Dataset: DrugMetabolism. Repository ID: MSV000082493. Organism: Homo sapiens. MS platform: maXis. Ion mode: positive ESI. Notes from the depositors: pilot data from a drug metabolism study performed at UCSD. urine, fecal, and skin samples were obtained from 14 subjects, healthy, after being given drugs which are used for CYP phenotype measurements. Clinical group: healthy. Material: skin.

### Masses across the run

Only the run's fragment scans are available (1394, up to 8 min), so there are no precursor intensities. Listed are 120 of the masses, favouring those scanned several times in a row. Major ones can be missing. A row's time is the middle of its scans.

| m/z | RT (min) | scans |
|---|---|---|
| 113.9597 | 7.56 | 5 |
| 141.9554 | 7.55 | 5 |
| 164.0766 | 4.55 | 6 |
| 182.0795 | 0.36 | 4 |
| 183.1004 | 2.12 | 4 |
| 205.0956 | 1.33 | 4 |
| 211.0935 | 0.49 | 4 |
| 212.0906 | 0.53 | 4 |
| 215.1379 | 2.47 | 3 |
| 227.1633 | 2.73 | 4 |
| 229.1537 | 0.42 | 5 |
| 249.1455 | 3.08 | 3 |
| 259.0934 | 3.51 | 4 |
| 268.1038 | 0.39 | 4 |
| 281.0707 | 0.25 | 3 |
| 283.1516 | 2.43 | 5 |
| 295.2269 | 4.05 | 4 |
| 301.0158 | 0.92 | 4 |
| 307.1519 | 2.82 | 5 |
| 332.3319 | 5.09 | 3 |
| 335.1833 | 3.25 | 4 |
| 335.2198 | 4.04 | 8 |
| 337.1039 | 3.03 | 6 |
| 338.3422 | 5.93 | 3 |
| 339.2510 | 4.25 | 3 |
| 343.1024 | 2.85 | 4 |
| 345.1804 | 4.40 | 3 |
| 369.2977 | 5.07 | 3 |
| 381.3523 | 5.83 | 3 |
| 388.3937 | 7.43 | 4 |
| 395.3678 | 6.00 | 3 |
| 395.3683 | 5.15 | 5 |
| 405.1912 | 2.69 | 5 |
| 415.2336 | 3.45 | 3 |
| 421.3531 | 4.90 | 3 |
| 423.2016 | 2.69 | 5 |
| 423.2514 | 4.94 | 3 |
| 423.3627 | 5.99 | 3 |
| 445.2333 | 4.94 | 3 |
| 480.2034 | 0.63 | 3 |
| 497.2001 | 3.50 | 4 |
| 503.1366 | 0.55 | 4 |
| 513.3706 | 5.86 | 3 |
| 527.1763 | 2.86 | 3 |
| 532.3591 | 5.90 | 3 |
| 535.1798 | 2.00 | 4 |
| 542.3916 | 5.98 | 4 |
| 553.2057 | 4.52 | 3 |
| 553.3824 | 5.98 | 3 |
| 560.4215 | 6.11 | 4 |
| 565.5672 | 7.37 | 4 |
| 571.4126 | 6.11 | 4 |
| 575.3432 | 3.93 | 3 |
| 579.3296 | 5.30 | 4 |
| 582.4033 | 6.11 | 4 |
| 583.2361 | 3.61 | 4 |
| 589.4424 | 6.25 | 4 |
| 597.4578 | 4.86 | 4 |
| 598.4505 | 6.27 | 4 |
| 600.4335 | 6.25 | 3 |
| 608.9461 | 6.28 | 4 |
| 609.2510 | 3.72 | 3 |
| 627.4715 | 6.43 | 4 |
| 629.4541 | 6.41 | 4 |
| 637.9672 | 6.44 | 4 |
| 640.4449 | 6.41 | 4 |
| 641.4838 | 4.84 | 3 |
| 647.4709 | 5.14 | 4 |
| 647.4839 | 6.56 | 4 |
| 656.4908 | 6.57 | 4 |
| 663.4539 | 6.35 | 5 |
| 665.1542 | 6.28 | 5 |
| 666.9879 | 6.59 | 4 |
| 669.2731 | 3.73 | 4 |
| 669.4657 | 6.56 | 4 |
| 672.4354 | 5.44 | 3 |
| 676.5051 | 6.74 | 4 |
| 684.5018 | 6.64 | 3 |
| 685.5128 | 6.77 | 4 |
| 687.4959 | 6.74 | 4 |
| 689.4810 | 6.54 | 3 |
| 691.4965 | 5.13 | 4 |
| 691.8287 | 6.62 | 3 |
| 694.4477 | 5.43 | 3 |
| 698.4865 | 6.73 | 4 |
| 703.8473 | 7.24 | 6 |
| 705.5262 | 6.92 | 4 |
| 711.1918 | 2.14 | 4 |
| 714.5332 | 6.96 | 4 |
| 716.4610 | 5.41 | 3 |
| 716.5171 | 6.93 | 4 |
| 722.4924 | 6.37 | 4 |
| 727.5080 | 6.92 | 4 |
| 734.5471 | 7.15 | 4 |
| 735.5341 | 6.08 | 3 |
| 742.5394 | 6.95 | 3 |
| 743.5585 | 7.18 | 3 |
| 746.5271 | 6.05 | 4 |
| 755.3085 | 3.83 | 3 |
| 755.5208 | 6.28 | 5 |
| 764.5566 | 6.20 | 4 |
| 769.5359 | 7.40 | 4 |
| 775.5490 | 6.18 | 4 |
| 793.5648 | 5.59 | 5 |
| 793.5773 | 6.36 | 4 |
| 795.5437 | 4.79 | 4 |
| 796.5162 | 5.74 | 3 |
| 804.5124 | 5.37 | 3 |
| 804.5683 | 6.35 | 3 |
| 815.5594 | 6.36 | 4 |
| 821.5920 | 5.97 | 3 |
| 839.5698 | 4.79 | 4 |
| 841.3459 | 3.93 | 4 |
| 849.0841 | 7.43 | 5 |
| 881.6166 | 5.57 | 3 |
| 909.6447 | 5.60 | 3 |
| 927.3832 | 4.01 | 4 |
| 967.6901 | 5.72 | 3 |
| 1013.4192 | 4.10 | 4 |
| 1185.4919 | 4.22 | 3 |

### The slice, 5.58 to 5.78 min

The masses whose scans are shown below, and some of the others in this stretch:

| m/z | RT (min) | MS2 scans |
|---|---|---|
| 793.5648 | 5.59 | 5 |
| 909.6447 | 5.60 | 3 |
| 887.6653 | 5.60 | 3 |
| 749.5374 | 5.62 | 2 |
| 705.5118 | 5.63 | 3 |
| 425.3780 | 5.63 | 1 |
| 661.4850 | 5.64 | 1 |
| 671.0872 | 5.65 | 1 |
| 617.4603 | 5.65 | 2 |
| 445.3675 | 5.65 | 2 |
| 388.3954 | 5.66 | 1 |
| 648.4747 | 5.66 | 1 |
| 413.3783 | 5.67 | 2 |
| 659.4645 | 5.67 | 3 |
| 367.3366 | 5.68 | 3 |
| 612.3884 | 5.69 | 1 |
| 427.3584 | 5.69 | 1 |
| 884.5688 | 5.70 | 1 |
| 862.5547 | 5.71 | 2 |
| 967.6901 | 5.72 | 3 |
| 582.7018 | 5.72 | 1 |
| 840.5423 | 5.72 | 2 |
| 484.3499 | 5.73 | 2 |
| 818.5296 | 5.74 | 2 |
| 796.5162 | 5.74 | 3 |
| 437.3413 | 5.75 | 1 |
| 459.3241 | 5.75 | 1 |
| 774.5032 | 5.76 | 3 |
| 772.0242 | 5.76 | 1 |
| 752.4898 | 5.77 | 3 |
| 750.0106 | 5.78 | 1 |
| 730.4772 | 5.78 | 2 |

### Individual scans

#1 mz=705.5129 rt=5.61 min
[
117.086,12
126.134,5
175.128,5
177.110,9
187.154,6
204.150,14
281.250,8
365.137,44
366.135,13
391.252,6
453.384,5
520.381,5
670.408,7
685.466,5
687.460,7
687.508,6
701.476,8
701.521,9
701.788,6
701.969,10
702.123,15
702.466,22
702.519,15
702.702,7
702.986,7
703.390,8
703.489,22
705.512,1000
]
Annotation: Best ion formula, uncertain: C36H74NaO11+. This ion alone may not settle the call.

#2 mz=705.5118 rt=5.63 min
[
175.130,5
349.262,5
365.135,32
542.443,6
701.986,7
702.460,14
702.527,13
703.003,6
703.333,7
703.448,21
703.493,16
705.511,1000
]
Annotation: Best ion formula, uncertain: C36H74NaO11+. This ion alone may not settle the call.

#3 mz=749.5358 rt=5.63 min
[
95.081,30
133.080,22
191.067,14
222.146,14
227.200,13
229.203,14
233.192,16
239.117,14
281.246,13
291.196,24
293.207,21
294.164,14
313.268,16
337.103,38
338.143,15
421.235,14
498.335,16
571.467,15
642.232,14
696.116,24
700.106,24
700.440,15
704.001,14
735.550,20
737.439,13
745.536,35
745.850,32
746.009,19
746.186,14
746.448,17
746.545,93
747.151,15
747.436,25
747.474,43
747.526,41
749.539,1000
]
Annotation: Best ion formula, uncertain: C38H78NaO12+. This ion alone may not settle the call.

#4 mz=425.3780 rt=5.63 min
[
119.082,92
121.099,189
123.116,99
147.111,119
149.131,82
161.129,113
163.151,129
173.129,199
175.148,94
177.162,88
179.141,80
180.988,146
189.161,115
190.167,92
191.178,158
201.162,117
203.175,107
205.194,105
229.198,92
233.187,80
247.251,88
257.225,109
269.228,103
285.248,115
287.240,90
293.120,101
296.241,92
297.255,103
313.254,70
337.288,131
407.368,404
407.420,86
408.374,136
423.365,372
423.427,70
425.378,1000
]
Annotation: Composition C30H49O+; not identified further.
Peaks: m/z 121.099 C9H13+ | m/z 123.116 C9H15+ | m/z 149.131 C11H17+ | m/z 175.148 C13H19+ | m/z 177.162 C13H21+ | m/z 179.141 C12H19O+ | m/z 189.161 C14H21+ | m/z 191.178 C14H23+ | m/z 201.162 C15H21+ | m/z 205.194 C15H25+ | m/z 233.187 C16H25O+ (C14H24 lost) | m/z 257.225 C19H29+ (C11H20O lost) | m/z 269.228 C20H29+ (C10H20O lost) | m/z 297.255 C22H33+ (C8H16O lost) | m/z 313.254 C22H33O+ (C8H16 lost) | m/z 337.288 C25H37+ (C5H12O lost) | m/z 407.368 C30H47+ (H2O lost) | m/z 425.378 precursor

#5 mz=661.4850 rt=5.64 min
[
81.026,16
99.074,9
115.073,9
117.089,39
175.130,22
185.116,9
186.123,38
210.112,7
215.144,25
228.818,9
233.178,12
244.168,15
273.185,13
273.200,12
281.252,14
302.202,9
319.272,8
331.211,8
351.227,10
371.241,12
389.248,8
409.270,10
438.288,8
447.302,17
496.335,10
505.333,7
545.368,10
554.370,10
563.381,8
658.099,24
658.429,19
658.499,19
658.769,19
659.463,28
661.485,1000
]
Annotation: Composition C34H70NaO10+; not identified further. This ion alone may not settle the call.

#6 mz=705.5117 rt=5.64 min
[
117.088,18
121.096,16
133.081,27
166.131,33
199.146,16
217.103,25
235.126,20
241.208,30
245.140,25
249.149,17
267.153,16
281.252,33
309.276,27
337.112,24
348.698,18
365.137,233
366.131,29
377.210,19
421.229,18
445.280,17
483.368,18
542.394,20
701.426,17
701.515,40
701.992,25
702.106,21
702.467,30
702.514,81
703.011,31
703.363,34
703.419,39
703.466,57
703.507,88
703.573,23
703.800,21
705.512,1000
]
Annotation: Best ion formula, uncertain: C36H74NaO11+. This ion alone may not settle the call.

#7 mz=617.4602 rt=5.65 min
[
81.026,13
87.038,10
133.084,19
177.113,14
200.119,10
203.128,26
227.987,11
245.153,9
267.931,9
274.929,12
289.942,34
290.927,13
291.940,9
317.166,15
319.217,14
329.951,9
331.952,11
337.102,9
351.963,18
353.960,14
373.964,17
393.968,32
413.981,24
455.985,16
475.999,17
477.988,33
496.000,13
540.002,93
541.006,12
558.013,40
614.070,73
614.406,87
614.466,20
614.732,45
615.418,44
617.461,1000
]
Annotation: Best ion formula, uncertain: C32H66NaO9+. This ion alone may not settle the call.

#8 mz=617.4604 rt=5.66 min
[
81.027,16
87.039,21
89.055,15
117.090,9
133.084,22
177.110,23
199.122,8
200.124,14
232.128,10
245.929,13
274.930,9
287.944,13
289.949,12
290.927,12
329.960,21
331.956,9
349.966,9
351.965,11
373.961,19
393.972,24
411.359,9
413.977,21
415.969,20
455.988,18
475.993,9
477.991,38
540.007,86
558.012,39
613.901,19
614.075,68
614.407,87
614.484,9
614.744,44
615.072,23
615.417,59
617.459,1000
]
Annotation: Composition C32H66NaO9+; not identified further. This ion alone may not settle the call.

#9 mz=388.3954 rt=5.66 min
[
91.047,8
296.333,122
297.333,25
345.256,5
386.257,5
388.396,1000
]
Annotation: Tentatively N-Benzyldimethylstearyl ammonium, CCCCCCCCCCCCCCCCCC[N+](C)(C)Cc1ccccc1 or a related isomer (C27H50N, [M]+). Likely class: Benzene and substituted derivatives. This scan alone may not settle the call.
Peaks: m/z 296.333 C20H42N+ (C7H8 lost) | m/z 388.396 precursor

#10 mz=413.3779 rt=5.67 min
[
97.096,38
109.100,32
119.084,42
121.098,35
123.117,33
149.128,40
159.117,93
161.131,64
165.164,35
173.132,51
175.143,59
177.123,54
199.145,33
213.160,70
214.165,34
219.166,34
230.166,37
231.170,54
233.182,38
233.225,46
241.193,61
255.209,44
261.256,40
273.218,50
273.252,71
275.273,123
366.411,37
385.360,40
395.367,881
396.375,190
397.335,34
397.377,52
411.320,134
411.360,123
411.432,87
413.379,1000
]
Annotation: Composition C29H49O+; not identified further.
Peaks: m/z 119.084 C9H11+ | m/z 159.117 C12H15+ | m/z 161.131 C12H17+ | m/z 165.164 C12H21+ | m/z 173.132 C13H17+ | m/z 233.225 C17H29+ (C12H20O lost) | m/z 241.193 C18H25+ (C11H24O lost) | m/z 255.209 C19H27+ (C10H22O lost) | m/z 261.256 C19H33+ (C10H16O lost) | m/z 273.218 C19H29O+ (C10H20 lost) | m/z 275.273 C20H35+ (C9H14O lost) | m/z 395.367 C29H47+ (H2O lost) | m/z 413.379 precursor

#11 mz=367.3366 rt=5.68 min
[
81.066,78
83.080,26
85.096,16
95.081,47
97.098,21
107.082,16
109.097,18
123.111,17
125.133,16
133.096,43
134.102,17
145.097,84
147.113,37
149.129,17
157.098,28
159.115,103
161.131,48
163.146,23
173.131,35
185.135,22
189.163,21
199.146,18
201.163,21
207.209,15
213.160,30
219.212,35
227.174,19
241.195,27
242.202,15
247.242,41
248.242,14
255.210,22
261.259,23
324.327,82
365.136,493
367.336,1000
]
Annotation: Best ion formula, uncertain: C27H43+.

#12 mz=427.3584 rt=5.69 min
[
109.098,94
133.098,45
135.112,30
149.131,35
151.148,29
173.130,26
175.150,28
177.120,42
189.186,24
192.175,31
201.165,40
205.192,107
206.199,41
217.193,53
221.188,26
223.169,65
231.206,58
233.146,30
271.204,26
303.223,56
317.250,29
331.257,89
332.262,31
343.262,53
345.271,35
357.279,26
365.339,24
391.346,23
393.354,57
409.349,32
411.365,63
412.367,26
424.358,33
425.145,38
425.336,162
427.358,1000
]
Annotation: Best ion formula, uncertain: C29H47O2+.

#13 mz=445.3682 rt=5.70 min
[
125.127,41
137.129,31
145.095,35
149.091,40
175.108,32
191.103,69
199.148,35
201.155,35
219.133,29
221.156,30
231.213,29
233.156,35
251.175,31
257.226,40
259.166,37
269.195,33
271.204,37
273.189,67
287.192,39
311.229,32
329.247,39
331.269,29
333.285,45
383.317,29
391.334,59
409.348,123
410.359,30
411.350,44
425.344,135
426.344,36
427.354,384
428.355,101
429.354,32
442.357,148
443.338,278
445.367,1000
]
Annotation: Best ion formula, uncertain: C29H49O3+.

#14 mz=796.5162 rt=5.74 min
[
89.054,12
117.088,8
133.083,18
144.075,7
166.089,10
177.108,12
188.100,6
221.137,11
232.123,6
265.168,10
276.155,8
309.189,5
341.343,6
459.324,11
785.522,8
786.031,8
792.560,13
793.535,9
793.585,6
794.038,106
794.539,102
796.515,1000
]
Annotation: Best ion formula, uncertain: C45H76NNaO7P+. This ion alone may not settle the call.

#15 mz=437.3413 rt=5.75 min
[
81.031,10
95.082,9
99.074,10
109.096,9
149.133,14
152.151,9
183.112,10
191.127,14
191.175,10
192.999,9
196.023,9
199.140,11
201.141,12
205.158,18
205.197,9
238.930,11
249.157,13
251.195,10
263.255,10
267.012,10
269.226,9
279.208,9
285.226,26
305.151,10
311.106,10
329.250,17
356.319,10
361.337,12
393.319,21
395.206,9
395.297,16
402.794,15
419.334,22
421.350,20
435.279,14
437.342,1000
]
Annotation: Best ion formula, uncertain: C30H45O2+. This scan alone may not settle the call.

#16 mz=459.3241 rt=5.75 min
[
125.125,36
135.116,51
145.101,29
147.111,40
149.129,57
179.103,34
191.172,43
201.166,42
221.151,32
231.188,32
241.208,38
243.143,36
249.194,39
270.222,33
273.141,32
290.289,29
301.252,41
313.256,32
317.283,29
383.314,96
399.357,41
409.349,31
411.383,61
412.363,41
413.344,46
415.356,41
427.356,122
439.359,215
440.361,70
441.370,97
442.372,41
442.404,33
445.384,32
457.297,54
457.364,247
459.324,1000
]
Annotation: Best ion formula, uncertain: C30H44NaO2+. This ion alone may not settle the call.

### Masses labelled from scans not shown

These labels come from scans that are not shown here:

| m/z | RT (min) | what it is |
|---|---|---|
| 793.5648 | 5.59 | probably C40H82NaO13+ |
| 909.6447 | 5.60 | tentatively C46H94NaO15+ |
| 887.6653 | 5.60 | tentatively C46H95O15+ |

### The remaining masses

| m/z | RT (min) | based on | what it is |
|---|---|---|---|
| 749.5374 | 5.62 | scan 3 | tentatively C38H78NaO12+ |
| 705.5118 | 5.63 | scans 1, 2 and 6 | tentatively C36H74NaO11+ |
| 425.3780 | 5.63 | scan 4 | C30H49O+ |
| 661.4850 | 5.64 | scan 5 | probably C34H70NaO10+ |
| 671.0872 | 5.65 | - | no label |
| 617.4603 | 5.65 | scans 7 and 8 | tentatively C32H66NaO9+ |
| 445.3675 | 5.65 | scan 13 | tentatively C29H49O3+ |
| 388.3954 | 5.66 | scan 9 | tentatively N-Benzyldimethylstearyl ammonium or an isomer, C27H50N [M]+, usually a lab contaminant |
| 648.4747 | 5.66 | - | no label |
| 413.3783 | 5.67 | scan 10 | C29H49O+ |
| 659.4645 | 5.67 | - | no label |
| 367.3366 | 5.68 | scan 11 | tentatively C27H43+ |
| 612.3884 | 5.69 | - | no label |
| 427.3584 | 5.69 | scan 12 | tentatively C29H47O2+ |
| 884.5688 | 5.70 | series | probably a PEG-type polymer or detergent, in a series with steps of C2H4O |
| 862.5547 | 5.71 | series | probably a PEG-type polymer or detergent, in a series with steps of C2H4O |
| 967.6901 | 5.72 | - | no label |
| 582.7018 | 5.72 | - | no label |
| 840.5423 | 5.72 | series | probably a PEG-type polymer or detergent, in a series with steps of C2H4O |
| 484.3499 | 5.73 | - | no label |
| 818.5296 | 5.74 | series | probably a PEG-type polymer or detergent, in a series with steps of C2H4O |
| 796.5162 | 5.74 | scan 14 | tentatively C45H76NNaO7P+, in a PEG-type series, so probably a contaminant |
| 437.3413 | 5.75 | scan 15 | tentatively C30H45O2+ |
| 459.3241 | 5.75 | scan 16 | tentatively C30H44NaO2+ |
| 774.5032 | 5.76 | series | probably a PEG-type polymer or detergent, in a series with steps of C2H4O |
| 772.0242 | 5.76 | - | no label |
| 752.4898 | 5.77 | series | probably a PEG-type polymer or detergent, in a series with steps of C2H4O |
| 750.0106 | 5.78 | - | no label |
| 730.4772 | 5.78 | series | probably a PEG-type polymer or detergent, in a series with steps of C2H4O |